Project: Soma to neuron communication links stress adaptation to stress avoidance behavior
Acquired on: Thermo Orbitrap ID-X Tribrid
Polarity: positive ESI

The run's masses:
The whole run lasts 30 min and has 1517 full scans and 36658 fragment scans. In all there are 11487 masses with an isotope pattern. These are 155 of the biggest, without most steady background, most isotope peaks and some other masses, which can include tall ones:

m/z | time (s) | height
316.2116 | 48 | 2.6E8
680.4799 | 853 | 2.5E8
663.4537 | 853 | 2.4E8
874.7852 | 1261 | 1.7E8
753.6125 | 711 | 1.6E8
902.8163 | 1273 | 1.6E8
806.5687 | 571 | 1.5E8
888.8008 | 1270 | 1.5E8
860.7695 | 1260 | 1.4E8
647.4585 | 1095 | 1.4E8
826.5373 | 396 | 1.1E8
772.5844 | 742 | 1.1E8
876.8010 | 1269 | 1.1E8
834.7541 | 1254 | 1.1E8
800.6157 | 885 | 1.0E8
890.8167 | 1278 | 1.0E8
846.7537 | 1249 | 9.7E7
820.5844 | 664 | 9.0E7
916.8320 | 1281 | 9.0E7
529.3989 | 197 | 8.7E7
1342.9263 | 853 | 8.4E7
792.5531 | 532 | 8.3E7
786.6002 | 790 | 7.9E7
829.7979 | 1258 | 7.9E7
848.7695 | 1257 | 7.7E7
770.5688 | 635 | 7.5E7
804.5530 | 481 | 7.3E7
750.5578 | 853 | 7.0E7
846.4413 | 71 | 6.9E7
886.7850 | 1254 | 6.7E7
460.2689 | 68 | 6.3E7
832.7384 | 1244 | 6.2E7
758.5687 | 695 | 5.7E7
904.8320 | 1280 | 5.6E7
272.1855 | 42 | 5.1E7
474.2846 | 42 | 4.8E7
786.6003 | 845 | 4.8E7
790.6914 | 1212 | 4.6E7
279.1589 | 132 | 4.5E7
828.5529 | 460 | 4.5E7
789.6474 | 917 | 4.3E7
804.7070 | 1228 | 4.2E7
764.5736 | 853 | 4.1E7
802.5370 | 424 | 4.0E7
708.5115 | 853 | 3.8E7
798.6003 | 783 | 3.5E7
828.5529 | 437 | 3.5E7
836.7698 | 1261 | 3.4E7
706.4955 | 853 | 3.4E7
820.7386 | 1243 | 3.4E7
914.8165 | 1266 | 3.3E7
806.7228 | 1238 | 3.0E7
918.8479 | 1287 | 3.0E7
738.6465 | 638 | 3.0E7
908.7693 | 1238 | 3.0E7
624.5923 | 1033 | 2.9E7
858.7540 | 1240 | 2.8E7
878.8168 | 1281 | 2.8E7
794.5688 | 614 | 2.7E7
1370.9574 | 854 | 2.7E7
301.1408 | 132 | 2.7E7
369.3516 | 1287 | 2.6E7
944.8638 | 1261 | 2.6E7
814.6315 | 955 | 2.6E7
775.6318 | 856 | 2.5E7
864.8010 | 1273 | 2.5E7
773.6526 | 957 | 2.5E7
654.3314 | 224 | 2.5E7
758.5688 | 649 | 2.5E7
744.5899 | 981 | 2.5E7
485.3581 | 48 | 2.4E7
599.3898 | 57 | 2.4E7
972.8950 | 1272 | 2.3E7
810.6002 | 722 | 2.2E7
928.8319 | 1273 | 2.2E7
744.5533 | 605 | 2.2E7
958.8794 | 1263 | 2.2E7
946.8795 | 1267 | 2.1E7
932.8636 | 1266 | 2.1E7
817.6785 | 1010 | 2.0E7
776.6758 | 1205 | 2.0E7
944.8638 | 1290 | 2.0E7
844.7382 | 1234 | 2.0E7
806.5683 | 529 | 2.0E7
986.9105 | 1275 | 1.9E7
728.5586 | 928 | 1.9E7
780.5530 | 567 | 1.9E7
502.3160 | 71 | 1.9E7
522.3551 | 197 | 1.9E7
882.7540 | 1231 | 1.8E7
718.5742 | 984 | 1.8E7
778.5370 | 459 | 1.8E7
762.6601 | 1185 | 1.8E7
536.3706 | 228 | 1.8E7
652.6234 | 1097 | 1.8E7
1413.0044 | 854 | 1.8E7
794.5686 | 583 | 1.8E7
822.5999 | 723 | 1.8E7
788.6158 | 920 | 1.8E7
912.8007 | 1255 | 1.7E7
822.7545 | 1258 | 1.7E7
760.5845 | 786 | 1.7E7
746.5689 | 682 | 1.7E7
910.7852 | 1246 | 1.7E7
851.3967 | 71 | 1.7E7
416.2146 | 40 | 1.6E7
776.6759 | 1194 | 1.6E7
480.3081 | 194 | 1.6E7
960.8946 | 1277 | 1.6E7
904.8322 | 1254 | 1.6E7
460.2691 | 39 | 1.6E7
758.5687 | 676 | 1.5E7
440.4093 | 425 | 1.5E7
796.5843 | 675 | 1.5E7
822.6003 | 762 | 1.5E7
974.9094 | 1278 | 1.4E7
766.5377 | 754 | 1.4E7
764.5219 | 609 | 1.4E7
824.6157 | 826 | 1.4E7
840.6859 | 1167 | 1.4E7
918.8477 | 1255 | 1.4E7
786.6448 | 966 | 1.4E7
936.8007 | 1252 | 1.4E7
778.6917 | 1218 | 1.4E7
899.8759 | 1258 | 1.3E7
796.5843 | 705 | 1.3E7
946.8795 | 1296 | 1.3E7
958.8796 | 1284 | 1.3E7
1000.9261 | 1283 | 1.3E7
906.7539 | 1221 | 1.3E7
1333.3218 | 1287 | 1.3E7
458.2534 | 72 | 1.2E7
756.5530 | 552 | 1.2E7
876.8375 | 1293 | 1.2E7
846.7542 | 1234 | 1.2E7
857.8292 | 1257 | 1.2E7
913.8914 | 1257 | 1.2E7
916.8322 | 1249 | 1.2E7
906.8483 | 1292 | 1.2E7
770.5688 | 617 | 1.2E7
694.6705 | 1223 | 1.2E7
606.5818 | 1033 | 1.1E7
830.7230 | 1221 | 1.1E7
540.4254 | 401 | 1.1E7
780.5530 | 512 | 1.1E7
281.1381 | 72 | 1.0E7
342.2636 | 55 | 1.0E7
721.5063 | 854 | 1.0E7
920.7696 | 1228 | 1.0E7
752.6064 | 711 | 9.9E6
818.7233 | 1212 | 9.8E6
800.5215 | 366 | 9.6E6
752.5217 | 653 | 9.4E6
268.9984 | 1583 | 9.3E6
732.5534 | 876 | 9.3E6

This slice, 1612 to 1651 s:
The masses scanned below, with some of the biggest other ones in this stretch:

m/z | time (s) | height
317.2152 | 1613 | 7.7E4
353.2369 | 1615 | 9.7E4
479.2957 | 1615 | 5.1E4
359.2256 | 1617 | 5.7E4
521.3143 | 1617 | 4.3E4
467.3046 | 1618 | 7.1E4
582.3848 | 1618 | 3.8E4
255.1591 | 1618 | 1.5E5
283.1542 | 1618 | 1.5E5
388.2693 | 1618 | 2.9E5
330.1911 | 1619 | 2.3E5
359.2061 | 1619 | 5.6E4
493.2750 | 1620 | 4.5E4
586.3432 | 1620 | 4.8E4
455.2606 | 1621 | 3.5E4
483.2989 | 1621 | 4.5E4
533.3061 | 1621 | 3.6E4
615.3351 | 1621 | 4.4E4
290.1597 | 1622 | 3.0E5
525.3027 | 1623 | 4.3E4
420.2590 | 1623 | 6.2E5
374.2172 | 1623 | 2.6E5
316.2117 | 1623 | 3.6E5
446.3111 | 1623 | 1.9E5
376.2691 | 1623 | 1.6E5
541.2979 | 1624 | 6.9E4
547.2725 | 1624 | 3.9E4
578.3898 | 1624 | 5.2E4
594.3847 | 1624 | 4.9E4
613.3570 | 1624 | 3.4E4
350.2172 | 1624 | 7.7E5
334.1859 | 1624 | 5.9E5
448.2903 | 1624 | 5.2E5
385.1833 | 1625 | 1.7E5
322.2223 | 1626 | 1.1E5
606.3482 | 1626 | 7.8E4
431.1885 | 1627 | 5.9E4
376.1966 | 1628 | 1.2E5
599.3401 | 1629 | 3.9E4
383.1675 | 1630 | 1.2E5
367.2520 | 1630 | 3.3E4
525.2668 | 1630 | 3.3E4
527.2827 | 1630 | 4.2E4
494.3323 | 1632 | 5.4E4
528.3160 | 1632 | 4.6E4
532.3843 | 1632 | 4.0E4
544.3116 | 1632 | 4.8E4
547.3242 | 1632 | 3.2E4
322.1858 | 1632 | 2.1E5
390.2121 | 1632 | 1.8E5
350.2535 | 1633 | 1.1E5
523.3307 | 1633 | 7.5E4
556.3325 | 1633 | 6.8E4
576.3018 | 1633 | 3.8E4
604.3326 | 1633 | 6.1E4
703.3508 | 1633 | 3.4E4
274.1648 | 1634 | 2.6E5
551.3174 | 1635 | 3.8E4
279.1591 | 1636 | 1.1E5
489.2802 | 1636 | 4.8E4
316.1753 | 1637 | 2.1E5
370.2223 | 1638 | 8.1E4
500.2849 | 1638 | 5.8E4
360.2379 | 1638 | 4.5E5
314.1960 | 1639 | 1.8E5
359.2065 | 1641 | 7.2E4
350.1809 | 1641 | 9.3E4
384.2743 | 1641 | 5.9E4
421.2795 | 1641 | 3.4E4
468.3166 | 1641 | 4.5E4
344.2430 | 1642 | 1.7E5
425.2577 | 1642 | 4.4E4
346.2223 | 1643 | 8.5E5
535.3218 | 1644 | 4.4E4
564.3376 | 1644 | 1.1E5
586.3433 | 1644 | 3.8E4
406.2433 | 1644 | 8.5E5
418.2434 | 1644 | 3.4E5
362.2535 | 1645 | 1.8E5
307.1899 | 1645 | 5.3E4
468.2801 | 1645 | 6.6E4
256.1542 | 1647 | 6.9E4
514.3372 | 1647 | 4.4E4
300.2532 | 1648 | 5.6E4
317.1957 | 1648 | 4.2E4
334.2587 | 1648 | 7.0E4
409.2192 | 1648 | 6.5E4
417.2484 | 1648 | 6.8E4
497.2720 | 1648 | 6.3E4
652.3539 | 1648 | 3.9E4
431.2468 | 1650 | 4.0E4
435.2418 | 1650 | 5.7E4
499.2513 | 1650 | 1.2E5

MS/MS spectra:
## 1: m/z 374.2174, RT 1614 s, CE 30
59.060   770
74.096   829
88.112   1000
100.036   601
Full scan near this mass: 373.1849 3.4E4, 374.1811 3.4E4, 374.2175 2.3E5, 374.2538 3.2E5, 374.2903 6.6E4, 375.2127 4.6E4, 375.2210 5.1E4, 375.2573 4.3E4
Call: Tentative composition C18H32NO7+. A better scan would help confirm this. The spectrum may be mixed.

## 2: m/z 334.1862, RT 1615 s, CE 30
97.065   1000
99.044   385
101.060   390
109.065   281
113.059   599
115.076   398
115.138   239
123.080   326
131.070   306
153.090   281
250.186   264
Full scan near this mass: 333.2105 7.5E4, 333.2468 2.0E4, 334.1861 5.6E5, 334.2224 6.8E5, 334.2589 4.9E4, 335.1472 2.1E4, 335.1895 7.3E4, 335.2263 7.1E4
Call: Likely formula C15H24O7 ([M+NH4]+, ion C15H28NO7+). The spectrum may be mixed.

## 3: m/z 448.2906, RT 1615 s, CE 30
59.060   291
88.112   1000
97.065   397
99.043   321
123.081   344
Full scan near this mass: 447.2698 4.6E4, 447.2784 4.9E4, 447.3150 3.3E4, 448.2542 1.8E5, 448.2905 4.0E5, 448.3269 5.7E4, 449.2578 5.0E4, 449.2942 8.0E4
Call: Fragment formulas: 123.081 C8H11O+, 99.043 C5H7O2+, 97.065 C6H9O+, 88.112 C5H14N+. Tentative composition C22H42NO8+.

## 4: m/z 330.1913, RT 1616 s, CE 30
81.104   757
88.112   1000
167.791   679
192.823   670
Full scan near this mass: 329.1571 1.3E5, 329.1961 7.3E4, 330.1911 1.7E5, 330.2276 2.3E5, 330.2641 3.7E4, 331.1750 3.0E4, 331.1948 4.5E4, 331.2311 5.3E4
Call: Tentative composition C16H28NO6+. A better scan would help confirm this. Much of the strong signal is not assigned to this ion. The spectrum may be mixed.

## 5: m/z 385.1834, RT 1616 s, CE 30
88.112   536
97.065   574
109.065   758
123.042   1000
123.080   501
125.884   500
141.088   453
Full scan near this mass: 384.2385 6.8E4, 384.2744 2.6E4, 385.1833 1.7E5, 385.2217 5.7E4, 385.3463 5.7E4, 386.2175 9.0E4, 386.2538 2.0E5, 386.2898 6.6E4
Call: Likely formula C17H30O8 ([M+Na]+, ion C17H30NaO8+). Another ion of the same compound would help confirm this.

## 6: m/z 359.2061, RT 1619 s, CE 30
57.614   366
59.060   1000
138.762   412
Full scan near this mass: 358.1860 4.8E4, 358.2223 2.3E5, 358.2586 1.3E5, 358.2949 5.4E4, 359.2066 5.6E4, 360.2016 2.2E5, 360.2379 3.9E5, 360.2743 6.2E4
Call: Tentative composition C18H31O7+. Another ion of the same compound would help confirm this. Much of the strong signal is not assigned to this ion. The spectrum may be mixed.

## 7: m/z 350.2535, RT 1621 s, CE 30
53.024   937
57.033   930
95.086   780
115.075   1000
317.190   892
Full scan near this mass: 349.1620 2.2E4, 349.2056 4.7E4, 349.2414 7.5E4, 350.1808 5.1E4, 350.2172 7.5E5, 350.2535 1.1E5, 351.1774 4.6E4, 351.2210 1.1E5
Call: Fragments: 115.075 C6H11O2+, 95.086 C7H11+, 57.033 C3H5O+. Composition C17H36NO6+; not identified further.

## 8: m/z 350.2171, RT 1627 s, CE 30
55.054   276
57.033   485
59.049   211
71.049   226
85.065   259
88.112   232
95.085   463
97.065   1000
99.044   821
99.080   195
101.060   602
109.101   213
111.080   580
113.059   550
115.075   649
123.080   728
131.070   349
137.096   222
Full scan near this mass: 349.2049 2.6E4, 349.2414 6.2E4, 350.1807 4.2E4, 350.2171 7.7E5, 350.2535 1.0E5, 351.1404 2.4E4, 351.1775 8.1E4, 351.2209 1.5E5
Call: Assigned ions: 123.080 C8H11O+, 115.075 C6H11O2+, 111.080 C7H11O+, 101.060 C5H9O2+, 99.044 C5H7O2+, 97.065 C6H9O+. Composition C16H32NO7+; not identified further.

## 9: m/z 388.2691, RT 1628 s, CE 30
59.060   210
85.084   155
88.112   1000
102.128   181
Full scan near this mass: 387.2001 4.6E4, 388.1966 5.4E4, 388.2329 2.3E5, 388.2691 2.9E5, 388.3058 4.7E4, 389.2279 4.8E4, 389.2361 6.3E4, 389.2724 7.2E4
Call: Tentative composition C20H38NO6+. A better scan would help confirm this. The spectrum may be mixed.

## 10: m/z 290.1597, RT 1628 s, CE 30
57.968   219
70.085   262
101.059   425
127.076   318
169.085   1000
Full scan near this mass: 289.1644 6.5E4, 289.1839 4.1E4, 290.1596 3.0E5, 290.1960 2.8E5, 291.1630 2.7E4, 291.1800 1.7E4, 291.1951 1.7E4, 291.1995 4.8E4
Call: Assigned product ions: 169.085 C9H13O3+, 127.076 C7H11O2+, 101.059 C5H9O2+. Tentative composition C13H24NO6+. The spectrum may be mixed.
Possible structures for C13H23NO6 [M+H]+ (probability): diethyl 2-[(2S)-4-methyl-1-nitropentan-2-yl]propanedioate, CCOC(=O)C(C(=O)OCC)C(CC(C)C)C[N+](=O)[O-]: 26%; something else: 74%

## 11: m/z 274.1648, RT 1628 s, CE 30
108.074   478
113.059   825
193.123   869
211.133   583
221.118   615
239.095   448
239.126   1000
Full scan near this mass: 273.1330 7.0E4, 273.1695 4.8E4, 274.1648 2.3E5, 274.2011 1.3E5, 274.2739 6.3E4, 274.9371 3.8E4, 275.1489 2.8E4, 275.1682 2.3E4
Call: Composition C13H24NO5+; not identified further. A better scan would help confirm this. The spectrum may be mixed.

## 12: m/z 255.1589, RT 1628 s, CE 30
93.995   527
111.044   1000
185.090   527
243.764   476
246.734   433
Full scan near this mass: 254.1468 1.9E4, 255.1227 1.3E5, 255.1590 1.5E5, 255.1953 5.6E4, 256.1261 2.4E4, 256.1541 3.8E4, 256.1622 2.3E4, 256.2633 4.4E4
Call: Tentative composition C14H23O4+. A better scan would help confirm this. Much of the strong signal is not assigned to this ion. The spectrum may be mixed.

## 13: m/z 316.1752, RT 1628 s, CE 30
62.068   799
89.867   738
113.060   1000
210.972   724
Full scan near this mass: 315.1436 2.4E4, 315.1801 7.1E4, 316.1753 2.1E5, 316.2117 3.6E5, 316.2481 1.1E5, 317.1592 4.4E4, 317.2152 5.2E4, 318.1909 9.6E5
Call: Composition C15H26NO6+; not identified further. Another ion of the same compound would help confirm this. Much of the strong signal is not assigned to this ion. The spectrum may be mixed.

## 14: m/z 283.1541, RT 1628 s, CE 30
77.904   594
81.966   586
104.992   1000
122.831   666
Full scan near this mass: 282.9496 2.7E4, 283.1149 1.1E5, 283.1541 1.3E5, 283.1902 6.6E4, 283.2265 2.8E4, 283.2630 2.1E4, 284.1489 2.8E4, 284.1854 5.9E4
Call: Tentative composition C15H23O5+. Another ion of the same compound would help confirm this. Much of the strong signal is not assigned to this ion. The spectrum may be mixed.

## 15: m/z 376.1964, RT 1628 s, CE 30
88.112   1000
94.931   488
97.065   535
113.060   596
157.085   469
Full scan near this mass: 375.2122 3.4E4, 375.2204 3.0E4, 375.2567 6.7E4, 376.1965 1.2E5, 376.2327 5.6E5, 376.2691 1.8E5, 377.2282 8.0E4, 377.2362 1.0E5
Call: Tentative composition C17H30NO8+. A better scan would help confirm this. The spectrum may be mixed.

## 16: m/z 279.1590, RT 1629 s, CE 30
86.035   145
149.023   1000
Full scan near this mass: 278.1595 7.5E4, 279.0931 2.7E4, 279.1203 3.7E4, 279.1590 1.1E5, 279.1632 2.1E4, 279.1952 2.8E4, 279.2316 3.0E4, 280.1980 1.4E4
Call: Likely formula C16H22O4 ([M+H]+, ion C16H23O4+). A better scan would help confirm this. The spectrum may be mixed.
Possible structures for C16H22O4 [M+H]+ (probability): Diisobutyl phthalate, CC(C)COC(=O)c1ccccc1C(=O)OCC(C)C: 26%; Octyl hydrogen phthalate, CCCCCCCCOC(=O)c1ccccc1C(=O)O: 3%; something else: 71%

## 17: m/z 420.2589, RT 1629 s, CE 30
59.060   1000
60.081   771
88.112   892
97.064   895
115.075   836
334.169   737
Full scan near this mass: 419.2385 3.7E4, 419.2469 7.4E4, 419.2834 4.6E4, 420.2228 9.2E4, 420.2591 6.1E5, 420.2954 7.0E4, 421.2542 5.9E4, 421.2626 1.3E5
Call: Tentative composition C20H38NO8+. A better scan would help confirm this.

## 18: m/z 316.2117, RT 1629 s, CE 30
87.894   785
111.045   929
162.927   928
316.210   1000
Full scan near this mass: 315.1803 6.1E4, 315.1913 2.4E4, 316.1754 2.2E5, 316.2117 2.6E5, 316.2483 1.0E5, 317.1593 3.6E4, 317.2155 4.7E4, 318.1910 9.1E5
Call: Tentative composition C16H30NO5+. A better scan would help confirm this. The spectrum may be mixed.

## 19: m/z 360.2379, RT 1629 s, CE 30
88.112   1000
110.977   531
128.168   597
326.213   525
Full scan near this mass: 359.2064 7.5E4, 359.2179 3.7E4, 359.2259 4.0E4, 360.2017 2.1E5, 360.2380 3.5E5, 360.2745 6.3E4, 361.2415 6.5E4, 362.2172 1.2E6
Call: Tentative composition C18H34NO6+. A better scan would help confirm this. Much of the strong signal is not assigned to this ion.

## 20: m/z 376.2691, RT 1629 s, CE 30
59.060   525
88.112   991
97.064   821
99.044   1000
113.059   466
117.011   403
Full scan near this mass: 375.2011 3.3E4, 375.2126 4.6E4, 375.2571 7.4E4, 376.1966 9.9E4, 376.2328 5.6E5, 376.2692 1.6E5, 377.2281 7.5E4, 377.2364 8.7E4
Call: Composition C19H38NO6+; not identified further. A better scan would help confirm this. The spectrum may be mixed.

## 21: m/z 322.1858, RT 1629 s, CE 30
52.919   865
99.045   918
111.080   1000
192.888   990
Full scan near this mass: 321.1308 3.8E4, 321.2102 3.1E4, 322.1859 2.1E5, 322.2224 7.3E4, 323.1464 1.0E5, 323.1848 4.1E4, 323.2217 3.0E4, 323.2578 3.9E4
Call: Tentative composition C14H28NO7+. A better scan would help confirm this.
Possible structures for C14H24O7 [M+NH4]+ (probability): OCC(COCC1CO1)(COCC1CO1)COCC1CO1: 11%; something else: 89%

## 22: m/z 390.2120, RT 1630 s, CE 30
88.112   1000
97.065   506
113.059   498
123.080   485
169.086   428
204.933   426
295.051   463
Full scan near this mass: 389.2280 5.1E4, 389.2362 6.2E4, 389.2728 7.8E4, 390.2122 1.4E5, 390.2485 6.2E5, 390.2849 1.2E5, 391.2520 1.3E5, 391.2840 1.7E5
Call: Assigned product ions: 113.059 C6H9O2+, 97.065 C6H9O+. Tentative composition C18H32NO8+. The spectrum may be mixed.

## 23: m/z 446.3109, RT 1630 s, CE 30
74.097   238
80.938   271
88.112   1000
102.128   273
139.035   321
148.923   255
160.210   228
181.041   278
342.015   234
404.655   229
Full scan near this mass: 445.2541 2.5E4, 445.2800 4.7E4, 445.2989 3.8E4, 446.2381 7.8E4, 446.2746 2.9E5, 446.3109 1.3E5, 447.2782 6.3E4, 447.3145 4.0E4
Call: Small ions: 102.128 C6H16N+, 88.112 C5H14N+, 74.097 C4H12N+. The spectrum may be mixed.

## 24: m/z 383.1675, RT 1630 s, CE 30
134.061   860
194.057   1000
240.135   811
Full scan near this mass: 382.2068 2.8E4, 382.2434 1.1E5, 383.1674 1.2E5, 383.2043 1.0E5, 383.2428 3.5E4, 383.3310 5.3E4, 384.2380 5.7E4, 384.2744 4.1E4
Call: Tentative composition C17H28NaO8+. Another ion of the same compound would help confirm this. The spectrum may be mixed.

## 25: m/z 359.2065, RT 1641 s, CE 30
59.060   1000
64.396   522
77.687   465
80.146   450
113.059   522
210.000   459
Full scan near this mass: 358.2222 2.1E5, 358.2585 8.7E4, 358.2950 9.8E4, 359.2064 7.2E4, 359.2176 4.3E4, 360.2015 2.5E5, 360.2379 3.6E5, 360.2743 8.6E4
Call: Tentative composition C18H31O7+. Another ion of the same compound would help confirm this. Much of the strong signal is not assigned to this ion. The spectrum may be mixed.

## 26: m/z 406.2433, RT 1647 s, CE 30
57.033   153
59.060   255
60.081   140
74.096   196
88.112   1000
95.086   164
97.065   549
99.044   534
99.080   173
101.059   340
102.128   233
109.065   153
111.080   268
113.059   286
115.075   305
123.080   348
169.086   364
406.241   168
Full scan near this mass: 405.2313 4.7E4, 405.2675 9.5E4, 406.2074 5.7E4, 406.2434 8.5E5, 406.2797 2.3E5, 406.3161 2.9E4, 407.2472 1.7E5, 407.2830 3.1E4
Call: Assigned product ions: 99.044 C5H7O2+, 97.065 C6H9O+. Tentative composition C19H36NO8+.

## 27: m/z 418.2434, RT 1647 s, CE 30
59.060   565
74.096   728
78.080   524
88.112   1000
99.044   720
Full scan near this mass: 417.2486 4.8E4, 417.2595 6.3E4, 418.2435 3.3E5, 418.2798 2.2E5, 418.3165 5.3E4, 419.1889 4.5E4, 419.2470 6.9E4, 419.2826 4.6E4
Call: Tentative composition C20H36NO8+. Another ion of the same compound would help confirm this. The spectrum may be mixed.

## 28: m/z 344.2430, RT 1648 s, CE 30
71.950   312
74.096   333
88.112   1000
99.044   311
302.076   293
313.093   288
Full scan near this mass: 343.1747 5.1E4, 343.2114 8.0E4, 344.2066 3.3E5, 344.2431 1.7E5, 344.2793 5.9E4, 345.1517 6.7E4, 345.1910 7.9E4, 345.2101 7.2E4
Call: Fragment formulas: 99.044 C5H7O2+, 88.112 C5H14N+, 74.096 C4H12N+. Tentative composition C18H34NO5+. The spectrum may be mixed.

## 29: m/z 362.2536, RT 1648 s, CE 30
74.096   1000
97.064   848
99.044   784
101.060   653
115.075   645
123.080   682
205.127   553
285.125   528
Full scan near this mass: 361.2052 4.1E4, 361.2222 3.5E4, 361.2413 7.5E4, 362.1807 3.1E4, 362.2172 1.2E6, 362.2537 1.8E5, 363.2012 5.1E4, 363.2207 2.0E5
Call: Assigned ions: 123.080 C8H11O+, 99.044 C5H7O2+, 97.064 C6H9O+, 74.096 C4H12N+. Tentative composition C18H36NO6+. The spectrum may be mixed.

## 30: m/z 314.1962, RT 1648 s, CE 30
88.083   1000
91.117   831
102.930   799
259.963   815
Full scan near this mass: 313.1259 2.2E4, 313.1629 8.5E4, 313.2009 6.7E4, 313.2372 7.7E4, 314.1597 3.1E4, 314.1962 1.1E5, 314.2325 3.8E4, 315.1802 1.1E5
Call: Tentative composition C16H28NO5+. A better scan would help confirm this. Much of the strong signal is not assigned to this ion. The spectrum may be mixed.

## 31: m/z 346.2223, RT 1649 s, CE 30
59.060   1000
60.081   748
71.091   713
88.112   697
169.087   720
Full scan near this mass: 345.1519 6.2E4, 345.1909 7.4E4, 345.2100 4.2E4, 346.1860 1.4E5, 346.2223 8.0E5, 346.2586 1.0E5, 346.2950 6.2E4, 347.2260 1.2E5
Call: Tentative composition C17H32NO6+. A better scan would help confirm this.

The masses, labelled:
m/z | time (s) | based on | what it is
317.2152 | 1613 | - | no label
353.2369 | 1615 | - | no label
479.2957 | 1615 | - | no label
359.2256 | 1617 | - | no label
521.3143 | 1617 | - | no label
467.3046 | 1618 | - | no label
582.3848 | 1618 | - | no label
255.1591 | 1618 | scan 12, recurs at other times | tentatively C14H23O4+ (the spectrum may be mixed) (perhaps background, or a peak's tail)
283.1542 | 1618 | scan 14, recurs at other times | tentatively C15H23O5+ (the spectrum may be mixed) (perhaps background, or a peak's tail)
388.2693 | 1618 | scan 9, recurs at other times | tentatively C20H38NO6+ (the spectrum may be mixed) (perhaps background, or a peak's tail)
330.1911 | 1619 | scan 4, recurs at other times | tentatively C16H28NO6+ (the spectrum may be mixed) (perhaps background, or a peak's tail)
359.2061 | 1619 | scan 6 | tentatively C18H31O7+ (the spectrum may be mixed)
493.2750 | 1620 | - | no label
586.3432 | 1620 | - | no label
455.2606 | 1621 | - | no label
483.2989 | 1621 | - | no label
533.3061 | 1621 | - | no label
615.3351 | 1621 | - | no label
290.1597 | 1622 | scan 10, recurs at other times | tentatively C13H24NO6+ (the spectrum may be mixed) (perhaps background, or a peak's tail)
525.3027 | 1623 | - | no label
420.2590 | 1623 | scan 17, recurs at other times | tentatively C20H38NO8+ (perhaps background, or a peak's tail)
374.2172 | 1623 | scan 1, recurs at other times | tentatively C18H32NO7+ (the spectrum may be mixed) (perhaps background, or a peak's tail)
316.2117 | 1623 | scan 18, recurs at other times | tentatively C16H30NO5+ (the spectrum may be mixed) (perhaps background, or a peak's tail)
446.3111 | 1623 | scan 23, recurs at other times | no label (perhaps background, or a peak's tail)
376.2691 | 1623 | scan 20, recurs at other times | probably C19H38NO6+ (the spectrum may be mixed) (perhaps background, or a peak's tail)
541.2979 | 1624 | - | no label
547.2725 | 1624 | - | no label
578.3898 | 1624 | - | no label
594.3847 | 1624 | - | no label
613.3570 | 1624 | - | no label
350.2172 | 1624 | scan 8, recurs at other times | C16H32NO7+ (perhaps background, or a peak's tail)
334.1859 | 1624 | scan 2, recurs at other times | probably C15H24O7 [M+NH4]+ (the spectrum may be mixed) (perhaps background, or a peak's tail)
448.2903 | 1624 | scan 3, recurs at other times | tentatively C22H42NO8+ (perhaps background, or a peak's tail)
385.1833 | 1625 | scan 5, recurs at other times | probably C17H30O8 [M+Na]+ (perhaps background, or a peak's tail)
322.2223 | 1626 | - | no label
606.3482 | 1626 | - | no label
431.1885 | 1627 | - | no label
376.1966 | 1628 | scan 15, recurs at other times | tentatively C17H30NO8+ (the spectrum may be mixed) (perhaps background, or a peak's tail)
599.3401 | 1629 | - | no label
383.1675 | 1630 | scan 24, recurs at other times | tentatively C17H28NaO8+ (the spectrum may be mixed) (perhaps background, or a peak's tail)
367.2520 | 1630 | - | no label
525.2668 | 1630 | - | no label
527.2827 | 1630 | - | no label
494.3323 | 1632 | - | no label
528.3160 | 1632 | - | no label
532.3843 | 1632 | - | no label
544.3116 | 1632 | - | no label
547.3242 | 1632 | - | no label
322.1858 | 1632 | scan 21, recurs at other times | tentatively C14H28NO7+ (perhaps background, or a peak's tail)
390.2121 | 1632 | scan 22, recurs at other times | tentatively C18H32NO8+ (the spectrum may be mixed) (perhaps background, or a peak's tail)
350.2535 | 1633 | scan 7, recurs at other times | C17H36NO6+ (perhaps background, or a peak's tail)
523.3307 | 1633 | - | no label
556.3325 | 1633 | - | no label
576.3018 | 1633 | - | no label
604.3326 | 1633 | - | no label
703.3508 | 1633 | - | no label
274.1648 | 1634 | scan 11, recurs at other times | probably C13H24NO5+ (the spectrum may be mixed) (perhaps background, or a peak's tail)
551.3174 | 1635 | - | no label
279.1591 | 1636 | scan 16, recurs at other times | probably C16H22O4 [M+H]+ (the spectrum may be mixed) (perhaps background, or a peak's tail)
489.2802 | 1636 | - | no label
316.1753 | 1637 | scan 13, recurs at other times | probably C15H26NO6+ (the spectrum may be mixed) (perhaps background, or a peak's tail)
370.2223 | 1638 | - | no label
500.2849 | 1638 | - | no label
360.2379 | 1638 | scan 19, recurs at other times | tentatively C18H34NO6+ (the spectrum may be mixed) (perhaps background, or a peak's tail)
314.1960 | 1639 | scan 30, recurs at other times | tentatively C16H28NO5+ (the spectrum may be mixed) (perhaps background, or a peak's tail)
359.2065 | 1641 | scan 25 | tentatively C18H31O7+ (the spectrum may be mixed)
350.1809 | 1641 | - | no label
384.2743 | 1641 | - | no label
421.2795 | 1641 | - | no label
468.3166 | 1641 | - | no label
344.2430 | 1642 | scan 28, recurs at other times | tentatively C18H34NO5+ (the spectrum may be mixed) (perhaps background, or a peak's tail)
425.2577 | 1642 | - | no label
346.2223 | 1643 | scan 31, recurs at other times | tentatively C17H32NO6+ (perhaps background, or a peak's tail)
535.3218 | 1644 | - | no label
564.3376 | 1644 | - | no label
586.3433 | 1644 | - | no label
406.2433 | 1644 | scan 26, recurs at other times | tentatively C19H36NO8+ (perhaps background, or a peak's tail)
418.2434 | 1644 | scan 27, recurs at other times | tentatively C20H36NO8+ (the spectrum may be mixed) (perhaps background, or a peak's tail)
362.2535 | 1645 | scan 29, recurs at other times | tentatively C18H36NO6+ (the spectrum may be mixed) (perhaps background, or a peak's tail)
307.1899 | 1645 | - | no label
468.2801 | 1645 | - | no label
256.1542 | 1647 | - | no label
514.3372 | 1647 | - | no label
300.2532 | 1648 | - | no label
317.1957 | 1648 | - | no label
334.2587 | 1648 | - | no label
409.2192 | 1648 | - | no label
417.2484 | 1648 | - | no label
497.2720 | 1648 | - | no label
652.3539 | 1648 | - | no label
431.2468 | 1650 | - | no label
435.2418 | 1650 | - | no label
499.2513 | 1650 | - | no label